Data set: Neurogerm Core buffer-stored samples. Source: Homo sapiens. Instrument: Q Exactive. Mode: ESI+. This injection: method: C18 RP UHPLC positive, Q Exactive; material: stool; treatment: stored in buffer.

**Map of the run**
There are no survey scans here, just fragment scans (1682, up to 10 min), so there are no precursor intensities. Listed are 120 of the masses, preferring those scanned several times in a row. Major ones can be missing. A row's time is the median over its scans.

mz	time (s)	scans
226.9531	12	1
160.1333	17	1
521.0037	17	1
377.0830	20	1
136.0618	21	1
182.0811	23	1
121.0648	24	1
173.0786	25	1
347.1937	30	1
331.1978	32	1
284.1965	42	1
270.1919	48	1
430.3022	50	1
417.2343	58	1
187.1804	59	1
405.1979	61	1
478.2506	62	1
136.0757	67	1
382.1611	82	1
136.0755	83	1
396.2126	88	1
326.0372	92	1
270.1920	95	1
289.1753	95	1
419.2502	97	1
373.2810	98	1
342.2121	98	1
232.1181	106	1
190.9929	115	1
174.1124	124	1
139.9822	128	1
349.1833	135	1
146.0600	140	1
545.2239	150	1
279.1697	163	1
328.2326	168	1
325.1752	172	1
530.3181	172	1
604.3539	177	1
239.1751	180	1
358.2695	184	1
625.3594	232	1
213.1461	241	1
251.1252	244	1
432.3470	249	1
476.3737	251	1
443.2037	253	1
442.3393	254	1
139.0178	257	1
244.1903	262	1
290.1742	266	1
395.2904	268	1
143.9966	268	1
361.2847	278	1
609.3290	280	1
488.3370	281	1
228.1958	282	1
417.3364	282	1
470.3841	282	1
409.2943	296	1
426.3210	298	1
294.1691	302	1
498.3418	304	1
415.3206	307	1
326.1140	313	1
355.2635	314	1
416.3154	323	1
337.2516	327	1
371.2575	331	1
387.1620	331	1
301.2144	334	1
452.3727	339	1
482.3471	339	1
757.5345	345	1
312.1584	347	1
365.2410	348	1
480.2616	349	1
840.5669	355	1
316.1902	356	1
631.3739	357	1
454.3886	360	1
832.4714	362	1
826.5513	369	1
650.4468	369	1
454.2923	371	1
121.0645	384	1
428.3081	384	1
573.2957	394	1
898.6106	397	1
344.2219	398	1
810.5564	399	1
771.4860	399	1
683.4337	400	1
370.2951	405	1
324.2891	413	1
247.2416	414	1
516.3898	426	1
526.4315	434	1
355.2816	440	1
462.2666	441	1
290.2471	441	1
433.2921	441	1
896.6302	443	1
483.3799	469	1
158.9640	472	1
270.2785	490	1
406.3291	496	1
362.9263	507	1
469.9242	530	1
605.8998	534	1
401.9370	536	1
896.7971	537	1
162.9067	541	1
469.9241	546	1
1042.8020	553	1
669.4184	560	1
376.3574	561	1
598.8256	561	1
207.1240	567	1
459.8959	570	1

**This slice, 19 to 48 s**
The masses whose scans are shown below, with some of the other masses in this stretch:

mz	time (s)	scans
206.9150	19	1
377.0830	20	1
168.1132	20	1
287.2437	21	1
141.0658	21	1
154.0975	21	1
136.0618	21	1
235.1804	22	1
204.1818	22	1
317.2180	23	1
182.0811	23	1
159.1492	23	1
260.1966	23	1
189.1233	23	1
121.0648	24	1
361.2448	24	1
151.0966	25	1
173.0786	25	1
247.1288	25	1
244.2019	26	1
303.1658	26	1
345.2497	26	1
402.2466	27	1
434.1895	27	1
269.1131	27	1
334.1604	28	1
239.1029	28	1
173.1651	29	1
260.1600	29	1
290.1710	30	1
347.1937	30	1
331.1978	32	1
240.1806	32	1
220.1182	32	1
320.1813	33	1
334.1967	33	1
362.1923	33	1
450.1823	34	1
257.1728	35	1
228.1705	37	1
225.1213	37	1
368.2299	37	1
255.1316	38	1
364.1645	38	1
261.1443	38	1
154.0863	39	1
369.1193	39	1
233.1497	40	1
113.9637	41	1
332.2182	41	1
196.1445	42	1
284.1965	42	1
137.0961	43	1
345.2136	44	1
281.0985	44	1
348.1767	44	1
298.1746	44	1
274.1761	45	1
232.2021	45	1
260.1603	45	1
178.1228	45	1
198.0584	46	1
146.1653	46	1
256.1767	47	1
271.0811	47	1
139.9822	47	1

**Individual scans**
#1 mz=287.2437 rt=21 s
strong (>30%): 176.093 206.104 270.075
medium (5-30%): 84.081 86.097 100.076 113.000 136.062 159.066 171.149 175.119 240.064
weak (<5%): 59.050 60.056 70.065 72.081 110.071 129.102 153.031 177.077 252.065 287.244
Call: Composition C14H31N4O2+; not identified further. A better scan would help confirm this. Much of the strong signal is not assigned to this ion.

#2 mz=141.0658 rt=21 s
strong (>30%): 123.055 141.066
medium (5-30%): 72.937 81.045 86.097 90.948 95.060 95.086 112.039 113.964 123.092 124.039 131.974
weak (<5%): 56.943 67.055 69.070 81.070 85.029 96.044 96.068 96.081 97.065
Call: Ion C6H9N2O2+, likely [M+H]+ of C6H8N2O2; structure open. (p = 0.76).
Peak assignments:
67.055 C5H7+ (CH2N2O2 lost)
69.070 C5H9+ (CN2O2 lost)
81.045 C4H5N2+ (C2H4O2 lost)
85.029 C4H5O2+ (C2H4N2 lost)
95.060 C5H7N2+ (CH2O2 lost)
96.044 C5H6NO+ (CH3NO lost)
112.039 C5H6NO2+ (CH3N lost)
123.055 C6H7N2O+ (H2O lost)
124.039 C6H6NO2+ (NH3 lost)
141.066 C6H9N2O2+ precursor
Possible structures for C6H8N2O2 [M+H]+ (probability):
imidazole propionate, O=C(O)CCc1c[nH]cn1, p=20%
none of these, p=80%

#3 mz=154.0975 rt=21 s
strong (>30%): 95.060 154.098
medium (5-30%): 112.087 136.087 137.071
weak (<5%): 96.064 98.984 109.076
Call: C7H11N3O, seen as [M+H]+; assigned to N-Acetylhistamine, CC(=O)NCCc1c[nH]cn1. (p = 0.92).
Peak assignments:
95.060 C5H7N2+ (piece *CCc1c[nH]cn1)
112.087 C5H10N3+ (C2H2O lost)
136.087 C7H10N3+ (H2O lost)
137.071 C7H9N2O+ (NH3 lost)
154.098 C7H12N3O+ precursor
Possible structures for C7H11N3O [M+H]+ (probability):
N-Acetylhistamine, CC(=O)NCCc1c[nH]cn1, p=92%
none of these, p=8%

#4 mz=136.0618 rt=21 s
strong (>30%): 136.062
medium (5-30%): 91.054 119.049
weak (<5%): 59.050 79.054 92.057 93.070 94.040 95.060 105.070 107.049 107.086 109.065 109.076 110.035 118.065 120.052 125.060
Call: Composition C5H6N5+; not identified further.

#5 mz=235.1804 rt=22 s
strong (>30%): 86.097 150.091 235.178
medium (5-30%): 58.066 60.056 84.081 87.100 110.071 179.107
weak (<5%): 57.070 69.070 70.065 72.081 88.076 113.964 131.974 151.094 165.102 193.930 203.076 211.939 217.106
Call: Ion C14H23N2O+, likely [M+H]+ of C14H22N2O; structure open. (p = 0.95).
Peak assignments:
58.066 C3H8N+ (C11H15NO lost)
70.065 C4H8N+ (C10H15NO lost)
84.081 C5H10N+ (C9H13NO lost)
86.097 C5H12N+ (C9H11NO lost)
150.091 C9H12NO+ (C5H11N lost)
235.178 C14H23N2O+ precursor

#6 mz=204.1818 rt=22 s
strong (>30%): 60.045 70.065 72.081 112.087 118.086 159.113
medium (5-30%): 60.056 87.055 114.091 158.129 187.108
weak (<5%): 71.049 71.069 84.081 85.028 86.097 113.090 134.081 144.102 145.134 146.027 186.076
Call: Ion formula probably C8H22N5O+. Another ion of the same compound would help confirm this. (p = 0.62).
Peak assignments:
60.045 C2H6NO+ (C6H16N4 lost)
70.065 C4H8N+ (C4H14N4O lost)
72.081 C4H10N+ (C4H12N4O lost)
87.055 C3H7N2O+ (C5H15N3 lost)
112.087 C5H10N3+
114.091 C6H12NO+ (C2H10N4 lost)
158.129 C7H16N3O+ (CH6N2 lost)

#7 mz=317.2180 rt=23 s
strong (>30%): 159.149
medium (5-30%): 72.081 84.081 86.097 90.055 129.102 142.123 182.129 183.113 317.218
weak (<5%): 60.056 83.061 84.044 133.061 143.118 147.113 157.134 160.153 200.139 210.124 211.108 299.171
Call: Ion formula probably C14H29N4O4+. (p = 0.73).
Peak assignments:
72.081 C4H10N+
84.081 C5H10N+
86.097 C5H12N+
90.055 C3H8NO2+
129.102 C6H13N2O+ (C8H16N2O3 lost)
142.123 C8H16NO+ (C6H13N3O3 lost)
143.118 C7H15N2O+ (C7H14N2O3 lost)
159.149 C8H19N2O+ (C6H10N2O3 lost)
182.129 C9H16N3O+ (C5H13NO3 lost)
183.113 C9H15N2O2+ (C5H14N2O2 lost)
200.139 C9H18N3O2+ (C5H11NO2 lost)
317.218 C14H29N4O4+ precursor
Possible structures for C14H28N4O4 [M+H]+ (probability):
Lys-Ala-Val, CC(NC(=O)C(N)CCCCN)C(=O)NC(C(=O)O)C(C)C, p=5%
Lys-Val-Ala, CC(NC(=O)C(NC(=O)C(N)CCCCN)C(C)C)C(=O)O, p=4%
Ala-Lys-Val, CC(N)C(=O)NC(CCCCN)C(=O)NC(C(=O)O)C(C)C, p=4%
Lys-Gly-Ile, CCC(C)C(NC(=O)CNC(=O)C(N)CCCCN)C(=O)O, p=3%
none of these, p=84%

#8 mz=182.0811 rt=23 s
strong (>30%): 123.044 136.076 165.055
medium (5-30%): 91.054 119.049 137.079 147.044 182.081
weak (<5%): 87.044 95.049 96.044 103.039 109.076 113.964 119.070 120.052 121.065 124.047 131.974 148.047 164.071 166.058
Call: Neutral formula C9H11NO3 ([M+H]+); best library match Tyrosine, SMILES NC(Cc1ccc(O)cc1)C(=O)O.
Peak assignments:
91.054 C7H7+ (C2H5NO3 lost)
95.049 C6H7O+ (C3H5NO2 lost)
119.049 C8H7O+ (CH5NO2 lost)
121.065 C8H9O+ (CH3NO2 lost)
123.044 C7H7O2+ (C2H5NO lost)
136.076 C8H10NO+ (CH2O2 lost)
147.044 C9H7O2+ (H2O + NH3 lost)
165.055 C9H9O3+ (NH3 lost)
182.081 C9H12NO3+ precursor

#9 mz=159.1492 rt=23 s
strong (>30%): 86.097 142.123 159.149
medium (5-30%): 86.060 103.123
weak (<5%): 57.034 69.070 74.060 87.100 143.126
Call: C3:0 Cadaverine, C8H18N2O, [M+H]+, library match (level 2). SMILES CCC(=O)NCCCCCN.
Peak assignments:
57.034 C3H5O+ (C5H14N2 lost)
69.070 C5H9+ (C3H10N2O lost)
74.060 C3H8NO+ (C5H11N lost)
86.060 C4H8NO+ (piece *CNC(=O)CC)
86.097 C5H12N+ (piece *CCCCCN)
103.123 C5H15N2+ (piece *NCCCCCN)
142.123 C8H16NO+ (NH3 lost)
159.149 C8H19N2O+ precursor

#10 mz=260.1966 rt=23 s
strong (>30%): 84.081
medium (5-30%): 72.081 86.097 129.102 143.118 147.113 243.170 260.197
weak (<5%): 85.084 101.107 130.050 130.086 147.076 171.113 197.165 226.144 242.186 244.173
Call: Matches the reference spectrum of H-Lys-Leu-OH. Formula C12H25N3O3, ion [M+H]+, structure CC(C)CC(NC(=O)C(N)CCCCN)C(=O)O. Alternative with the same formula: Lysyl-Isoleucine (CCC(C)C(NC(=O)C(N)CCCCN)C(=O)O).
Peak assignments:
84.081 C5H10N+ (C7H16N2O3 lost)
86.097 C5H12N+ (C7H14N2O3 lost)
101.107 C5H13N2+ (C7H13NO3 lost)
129.102 C6H13N2O+ (C6H13NO2 lost)
130.050 C5H8NO3+ (C7H18N2 lost)
130.086 C6H12NO2+ (C6H14N2O lost)
147.076 C5H11N2O3+ (C7H15N lost)
147.113 C6H15N2O2+ (C6H11NO lost)
197.165 C11H21N2O+ (CH5NO2 lost)
242.186 C12H24N3O2+ (H2O lost)
243.170 C12H23N2O3+ (NH3 lost)
260.197 C12H26N3O3+ precursor

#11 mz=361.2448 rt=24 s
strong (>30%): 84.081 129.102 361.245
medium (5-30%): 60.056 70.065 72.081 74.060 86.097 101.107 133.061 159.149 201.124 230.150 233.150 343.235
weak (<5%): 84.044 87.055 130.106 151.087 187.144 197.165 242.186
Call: [M+H]+ of C16H32N4O5; a weak lead is Leu-Lys-Thr, CC(C)CC(N)C(=O)NC(CCCCN)C(=O)NC(C(=O)O)C(C)O or something close to it. (p = 0.51).
Peak assignments:
70.065 C4H8N+
72.081 C4H10N+
74.060 C3H8NO+
84.044 C4H6NO+
84.081 C5H10N+
86.097 C5H12N+
101.107 C5H13N2+
129.102 C6H13N2O+
133.061 C4H9N2O3+
159.149 C8H19N2O+
201.124 C9H17N2O3+ (C7H16N2O2 lost)
230.150 C10H20N3O3+ (C6H13NO2 lost)
233.150 C10H21N2O4+ (C6H12N2O lost)
242.186 C12H24N3O2+ (C4H9NO3 lost)
343.235 C16H31N4O4+ (H2O lost)
361.245 C16H33N4O5+ precursor

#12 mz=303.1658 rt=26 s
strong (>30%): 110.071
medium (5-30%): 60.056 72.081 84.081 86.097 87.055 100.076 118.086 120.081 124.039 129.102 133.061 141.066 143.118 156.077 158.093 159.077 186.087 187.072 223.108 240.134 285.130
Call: [M+H]+ of C12H22N4O5; a weak lead is Asn-Ala-Val, CC(NC(=O)C(N)CC(N)=O)C(=O)NC(C(=O)O)C(C)C or something close to it. (p = 0.60).
Peak assignments:
72.081 C4H10N+
84.081 C5H10N+
86.097 C5H12N+
87.055 C3H7N2O+
100.076 C5H10NO+
110.071 C5H8N3+ (C7H15NO5 lost)
118.086 C5H12NO2+ (C7H11N3O3 lost)
120.081 C8H10N+ (C4H13N3O5 lost)
124.039 C6H6NO2+ (C6H17N3O3 lost)
129.102 C6H13N2O+ (C6H10N2O4 lost)
133.061 C4H9N2O3+ (C8H14N2O2 lost)
141.066 C6H9N2O2+ (C6H14N2O3 lost)
143.118 C7H15N2O+ (C5H8N2O4 lost)
156.077 C6H10N3O2+ (C6H13NO3 lost)
158.093 C6H12N3O2+ (C6H11NO3 lost)
159.077 C6H11N2O3+ (C6H12N2O2 lost)
186.087 C7H12N3O3+ (C5H11NO2 lost)
187.072 C7H11N2O4+ (C5H12N2O lost)
223.108 C11H15N2O3+
240.134 C11H18N3O3+ (CH5NO2 lost)

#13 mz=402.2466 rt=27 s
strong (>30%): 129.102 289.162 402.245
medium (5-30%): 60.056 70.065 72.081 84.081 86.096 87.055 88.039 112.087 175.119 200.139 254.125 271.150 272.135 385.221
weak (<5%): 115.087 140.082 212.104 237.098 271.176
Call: Ion formula probably C16H32N7O5+. (p = 0.71).
Peak assignments:
70.065 C4H8N+
72.081 C4H10N+
84.081 C5H10N+
86.096 C5H12N+
87.055 C3H7N2O+
88.039 C3H6NO2+
112.087 C5H10N3+
115.087 C5H11N2O+
129.102 C6H13N2O+
140.082 C6H10N3O+
175.119 C6H15N4O2+
200.139 C9H18N3O2+
254.125 C10H16N5O3+ (C6H16N2O2 lost)
271.176 C12H23N4O3+ (C4H9N3O2 lost)
272.135 C10H18N5O4+ (C6H14N2O lost)
289.162 C10H21N6O4+ (C6H11NO lost)
385.221 C16H29N6O5+ (NH3 lost)
402.245 C16H32N7O5+ precursor

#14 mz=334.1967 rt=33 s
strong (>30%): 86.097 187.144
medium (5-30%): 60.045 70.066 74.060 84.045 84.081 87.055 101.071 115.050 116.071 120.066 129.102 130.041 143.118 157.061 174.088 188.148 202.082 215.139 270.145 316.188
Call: [M+H]+ of C14H27N3O6; a weak lead is Leu-Thr-Thr, CC(C)CC(N)C(=O)NC(C(=O)NC(C(=O)O)C(C)O)C(C)O or something close to it. (p = 0.51).
Peak assignments:
60.045 C2H6NO+
70.066 C4H8N+
74.060 C3H8NO+
84.045 C4H6NO+
84.081 C5H10N+
86.097 C5H12N+
87.055 C3H7N2O+
101.071 C4H9N2O+
115.050 C4H7N2O2+
116.071 C5H10NO2+
120.066 C4H10NO3+
129.102 C6H13N2O+
143.118 C7H15N2O+ (C7H13NO5 lost)
157.061 C6H9N2O3+ (C8H19NO3 lost)
174.088 C6H12N3O3+ (C8H16O3 lost)
187.144 C9H19N2O2+ (C5H9NO4 lost)
202.082 C7H12N3O4+ (C7H16O2 lost)
215.139 C10H19N2O3+ (C4H9NO3 lost)
270.145 C12H20N3O4+
316.188 C14H26N3O5+ (H2O lost)
Possible structures for C14H27N3O6 [M+H]+ (probability):
Leu-Thr-Thr, CC(C)CC(N)C(=O)NC(C(=O)NC(C(=O)O)C(C)O)C(C)O, p=28%
Ile-Thr-Thr, CCC(C)C(N)C(=O)NC(C(=O)NC(C(=O)O)C(C)O)C(C)O, p=8%
none of these, p=64%

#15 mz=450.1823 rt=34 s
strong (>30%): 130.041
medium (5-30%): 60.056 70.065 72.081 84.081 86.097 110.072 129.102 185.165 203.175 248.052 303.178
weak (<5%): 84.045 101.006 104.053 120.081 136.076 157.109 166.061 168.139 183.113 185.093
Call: Fragments with one fitting formula: 129.102 C6H13N2O+, 86.097 C5H12N+, 84.081 C5H10N+, 72.081 C4H10N+, 70.065 C4H8N+. No formula scored well. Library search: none.

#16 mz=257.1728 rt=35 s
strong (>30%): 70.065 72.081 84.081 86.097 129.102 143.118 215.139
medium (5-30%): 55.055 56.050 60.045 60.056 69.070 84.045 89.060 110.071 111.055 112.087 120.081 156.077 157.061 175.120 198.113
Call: Fragments with one fitting formula: 156.077 C6H10N3O2+, 120.081 C8H10N+, 112.087 C5H10N3+, 110.071 C5H8N3+, 89.060 C4H9O2+, 86.097 C5H12N+, 84.081 C5H10N+, 72.081 C4H10N+, 70.065 C4H8N+, 56.050 C3H6N+, 55.055 C4H7+. No formula scored well. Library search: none.

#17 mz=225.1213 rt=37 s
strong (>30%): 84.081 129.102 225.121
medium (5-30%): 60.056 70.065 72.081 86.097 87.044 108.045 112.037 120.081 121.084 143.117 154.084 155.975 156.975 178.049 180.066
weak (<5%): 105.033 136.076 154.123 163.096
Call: Ion C9H18N2NaO3+, likely [M+Na]+ of C9H18N2O3; structure open. Another ion of the same compound would help confirm this. (p = 0.79).
Peak assignments:
70.065 C4H8N+ (C5H10NNaO3 lost)
72.081 C4H10N+ (C5H8NNaO3 lost)
84.081 C5H10N+ (C4H8NNaO3 lost)
86.097 C5H12N+ (C4H6NNaO3 lost)
87.044 C4H7O2+ (C5H11N2NaO lost)
105.033 C7H5O+
108.045 C6H6NO+
112.037 C3H7NNaO2+ (C6H11NO lost)
120.081 C8H10N+
129.102 C6H13N2O+ (C3H5NaO2 lost)
136.076 C8H10NO+
143.117 C7H15N2O+ (C2H3NaO2 lost)
154.084 C6H13NNaO2+ (C3H5NO lost)
154.123 C9H16NO+ (H2NNaO2 lost)
225.121 C9H18N2NaO3+ precursor

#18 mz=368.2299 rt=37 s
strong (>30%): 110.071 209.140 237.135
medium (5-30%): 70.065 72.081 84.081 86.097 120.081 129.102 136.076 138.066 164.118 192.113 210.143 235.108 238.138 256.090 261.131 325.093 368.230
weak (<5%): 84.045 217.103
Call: Ion C17H30N5O4+, likely [M+H]+ of C17H29N5O4; structure open. (p = 0.97).
Peak assignments:
70.065 C4H8N+
72.081 C4H10N+
84.045 C4H6NO+
84.081 C5H10N+
86.097 C5H12N+
110.071 C5H8N3+
120.081 C8H10N+
129.102 C6H13N2O+
136.076 C8H10NO+
138.066 C6H8N3O+
164.118 C9H14N3+
192.113 C10H14N3O+ (C7H16N2O3 lost)
209.140 C10H17N4O+ (C7H13NO3 lost)
235.108 C12H15N2O3+ (C5H15N3O lost)
237.135 C11H17N4O2+ (C6H13NO2 lost)
368.230 C17H30N5O4+ precursor
Possible structures for C17H29N5O4 [M+H]+ (probability):
CCC(C)C(NC(=O)C(NC(=O)C(N)Cc1cnc[nH]1)C(C)C)C(=O)O, p=17%
CC(C)CC(NC(=O)C(NC(=O)C(N)Cc1cnc[nH]1)C(C)C)C(=O)O, p=6%
none of these, p=77%

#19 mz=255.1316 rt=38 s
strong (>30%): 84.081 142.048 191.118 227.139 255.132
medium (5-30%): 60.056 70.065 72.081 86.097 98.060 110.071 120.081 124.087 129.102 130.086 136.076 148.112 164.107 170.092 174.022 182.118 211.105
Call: Ion C10H20N2NaO4+, likely [M+Na]+ of C10H20N2O4; structure open. Another ion of the same compound would help confirm this. (p = 0.80).
Peak assignments:
70.065 C4H8N+ (C6H12NNaO4 lost)
72.081 C4H10N+ (C6H10NNaO4 lost)
84.081 C5H10N+ (C5H10NNaO4 lost)
86.097 C5H12N+ (C5H8NNaO4 lost)
98.060 C5H8NO+ (C5H12NNaO3 lost)
120.081 C8H10N+
129.102 C6H13N2O+ (C4H7NaO3 lost)
130.086 C6H12NO2+ (C4H8NNaO2 lost)
136.076 C8H10NO+
142.048 C4H9NNaO3+ (C6H11NO lost)
164.107 C10H14NO+
182.118 C10H16NO2+
211.105 C8H16N2NaO3+ (C2H4O lost)
255.132 C10H20N2NaO4+ precursor

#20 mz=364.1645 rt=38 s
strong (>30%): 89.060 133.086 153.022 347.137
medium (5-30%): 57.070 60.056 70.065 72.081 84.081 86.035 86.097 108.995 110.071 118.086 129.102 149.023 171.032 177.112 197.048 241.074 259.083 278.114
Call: Precursor loses NH3 to 347.137. Fragments with one fitting formula: 133.086 C6H13O3+, 129.102 C6H13N2O+, 118.086 C5H12NO2+, 110.071 C5H8N3+, 89.060 C4H9O2+, 86.097 C5H12N+, 84.081 C5H10N+, 72.081 C4H10N+, 70.065 C4H8N+, 57.070 C4H9+. Ranked ion formulas (unconfirmed): C13H26N5O5S+ 0.24. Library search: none.

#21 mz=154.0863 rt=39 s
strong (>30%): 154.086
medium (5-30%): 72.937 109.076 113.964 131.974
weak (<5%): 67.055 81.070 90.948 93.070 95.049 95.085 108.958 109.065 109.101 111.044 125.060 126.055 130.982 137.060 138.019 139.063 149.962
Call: Ion formula probably C8H12NO2+.

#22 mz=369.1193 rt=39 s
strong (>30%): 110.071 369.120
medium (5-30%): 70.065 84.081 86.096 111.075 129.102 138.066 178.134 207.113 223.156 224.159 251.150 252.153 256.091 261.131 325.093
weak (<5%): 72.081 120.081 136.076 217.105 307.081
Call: Fragments with one fitting formula: 138.066 C6H8N3O+, 136.076 C8H10NO+, 129.102 C6H13N2O+, 120.081 C8H10N+, 110.071 C5H8N3+, 86.096 C5H12N+, 84.081 C5H10N+, 72.081 C4H10N+, 70.065 C4H8N+. No formula scored well. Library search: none.

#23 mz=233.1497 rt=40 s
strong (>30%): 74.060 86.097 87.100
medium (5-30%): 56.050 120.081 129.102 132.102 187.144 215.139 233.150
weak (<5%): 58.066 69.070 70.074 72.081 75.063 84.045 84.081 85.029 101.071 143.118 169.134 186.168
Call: Appears at about the same time as scan 19, and the two masses fit one molecule, C10H20N2O4, as [M+Na]+ there and [M+H]+ here. So this ion is probably C10H21N2O4+.
Peak assignments:
56.050 C3H6N+ (C7H15NO4 lost)
74.060 C3H8NO+ (C7H13NO3 lost)
84.081 C5H10N+ (C5H11NO4 lost)
86.097 C5H12N+ (C5H9NO4 lost)
120.081 C8H10N+
129.102 C6H13N2O+ (C4H8O3 lost)
132.102 C6H14NO2+ (C4H7NO2 lost)
187.144 C9H19N2O2+ (CH2O2 lost)
215.139 C10H19N2O3+ (H2O lost)
233.150 C10H21N2O4+ precursor

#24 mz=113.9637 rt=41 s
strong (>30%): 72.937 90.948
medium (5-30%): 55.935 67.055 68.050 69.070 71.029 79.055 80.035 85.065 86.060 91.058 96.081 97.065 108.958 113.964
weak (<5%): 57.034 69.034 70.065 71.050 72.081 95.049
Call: Likely iron adduct ion: FeC2H4NO+. (p = 0.97)

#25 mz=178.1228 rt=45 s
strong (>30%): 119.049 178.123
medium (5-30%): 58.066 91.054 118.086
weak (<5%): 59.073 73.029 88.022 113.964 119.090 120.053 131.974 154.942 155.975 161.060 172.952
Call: [M]+ of C11H16NO, probably trimethyl(phenacyl)azanium, C[N+](C)(C)CC(=O)c1ccccc1. A better scan would help confirm this. (p = 0.70).
Peak assignments:
58.066 C3H8N+ dimethyliminium
91.054 C7H7+ (C4H9NO lost)
119.049 C8H7O+ (piece *CC(=O)c1ccccc1)
178.123 C11H16NO+ precursor
Possible structures for C11H16NO [M]+ (probability):
trimethyl(phenacyl)azanium, C[N+](C)(C)CC(=O)c1ccccc1, p=70%
none of these, p=30%

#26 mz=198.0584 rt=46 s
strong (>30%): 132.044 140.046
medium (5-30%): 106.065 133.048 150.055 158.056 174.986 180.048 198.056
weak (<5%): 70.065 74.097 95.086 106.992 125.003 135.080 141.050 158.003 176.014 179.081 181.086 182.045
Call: Likely calcium adduct ion: CaC11H12N+. (p = 0.60)

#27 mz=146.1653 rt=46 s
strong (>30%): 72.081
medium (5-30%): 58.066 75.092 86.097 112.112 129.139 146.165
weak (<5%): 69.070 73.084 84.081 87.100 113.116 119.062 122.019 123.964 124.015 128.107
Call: C7H19N3, seen as [M+H]+. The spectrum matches spermidine, C(CCN)NCCCCN (MSI level 2).
Peak assignments:
58.066 C3H8N+ (C4H12N2 lost)
72.081 C4H10N+ (piece *CCCCN)
75.092 C3H11N2+ (C4H9N lost)
129.139 C7H17N2+ (NH3 lost)
146.165 C7H20N3+ precursor

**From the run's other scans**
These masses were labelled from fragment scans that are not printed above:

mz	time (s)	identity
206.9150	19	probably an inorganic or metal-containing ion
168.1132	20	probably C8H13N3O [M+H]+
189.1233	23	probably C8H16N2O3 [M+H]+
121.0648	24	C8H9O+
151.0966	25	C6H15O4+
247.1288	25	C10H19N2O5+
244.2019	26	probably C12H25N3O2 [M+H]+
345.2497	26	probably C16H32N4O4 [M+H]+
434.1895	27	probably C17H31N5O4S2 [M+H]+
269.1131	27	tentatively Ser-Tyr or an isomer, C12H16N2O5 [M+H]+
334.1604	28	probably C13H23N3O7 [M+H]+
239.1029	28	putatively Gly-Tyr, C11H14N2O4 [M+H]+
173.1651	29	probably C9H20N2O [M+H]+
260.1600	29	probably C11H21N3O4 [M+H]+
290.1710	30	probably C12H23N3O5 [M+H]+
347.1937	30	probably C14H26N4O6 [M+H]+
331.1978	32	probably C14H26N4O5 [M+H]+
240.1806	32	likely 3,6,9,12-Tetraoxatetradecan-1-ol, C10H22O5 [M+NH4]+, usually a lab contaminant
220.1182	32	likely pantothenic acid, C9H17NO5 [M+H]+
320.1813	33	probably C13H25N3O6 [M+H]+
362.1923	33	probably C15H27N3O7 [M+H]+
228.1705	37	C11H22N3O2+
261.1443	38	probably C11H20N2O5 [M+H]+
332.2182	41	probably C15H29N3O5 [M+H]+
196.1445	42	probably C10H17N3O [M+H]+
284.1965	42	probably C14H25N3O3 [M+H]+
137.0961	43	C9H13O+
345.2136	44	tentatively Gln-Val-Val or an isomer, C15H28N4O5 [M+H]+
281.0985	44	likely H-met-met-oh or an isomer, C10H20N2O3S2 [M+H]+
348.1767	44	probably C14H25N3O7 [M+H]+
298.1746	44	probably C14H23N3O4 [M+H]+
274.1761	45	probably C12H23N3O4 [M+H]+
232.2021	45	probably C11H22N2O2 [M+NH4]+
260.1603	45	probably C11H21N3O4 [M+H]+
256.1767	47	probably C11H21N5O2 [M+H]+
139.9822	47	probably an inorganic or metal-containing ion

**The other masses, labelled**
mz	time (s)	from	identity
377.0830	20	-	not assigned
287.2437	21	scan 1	probably C14H31N4O2+ (the spectrum may be mixed)
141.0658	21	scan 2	probably C6H8N2O2 [M+H]+
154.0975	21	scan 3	N-Acetylhistamine, C7H11N3O [M+H]+
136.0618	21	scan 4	probably C5H6N5+
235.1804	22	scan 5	probably C14H22N2O [M+H]+
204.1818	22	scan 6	tentatively C8H22N5O+
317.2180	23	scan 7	tentatively C14H29N4O4+
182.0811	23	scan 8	putatively Tyrosine, C9H11NO3 [M+H]+
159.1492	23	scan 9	putatively C3:0 Cadaverine, C8H18N2O [M+H]+
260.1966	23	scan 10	putatively H-Lys-Leu-OH or an isomer, C12H25N3O3 [M+H]+
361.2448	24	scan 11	tentatively Leu-Lys-Thr or an isomer, C16H32N4O5 [M+H]+
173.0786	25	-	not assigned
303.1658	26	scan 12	tentatively Asn-Ala-Val or an isomer, C12H22N4O5 [M+H]+
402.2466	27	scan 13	tentatively C16H32N7O5+
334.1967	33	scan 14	tentatively Leu-Thr-Thr or an isomer, C14H27N3O6 [M+H]+
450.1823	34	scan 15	not assigned
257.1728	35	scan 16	not assigned
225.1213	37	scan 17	probably C9H18N2O3 [M+Na]+
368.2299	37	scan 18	probably C17H29N5O4 [M+H]+
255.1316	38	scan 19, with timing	probably [M+Na]+ of the molecule that gives 233.1497 (C10H20N2O4)
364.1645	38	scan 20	not assigned
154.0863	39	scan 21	tentatively C8H12NO2+
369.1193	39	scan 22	not assigned
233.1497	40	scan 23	probably C10H20N2O4 [M+H]+
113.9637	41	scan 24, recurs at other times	probably an iron adduct ion (perhaps background, or a peak's tail)
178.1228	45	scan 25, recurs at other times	likely trimethyl(phenacyl)azanium, C11H16NO [M]+ (perhaps background, or a peak's tail)
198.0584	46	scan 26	probably a calcium adduct ion
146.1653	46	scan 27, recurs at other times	putatively spermidine, C7H19N3 [M+H]+ (perhaps background, or a peak's tail)
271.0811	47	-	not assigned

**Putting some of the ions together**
- At 40 s, 2 masses probably come from one molecule, C10H20N2O4: 233.1497 [M+H]+ and 255.1316 [M+Na]+.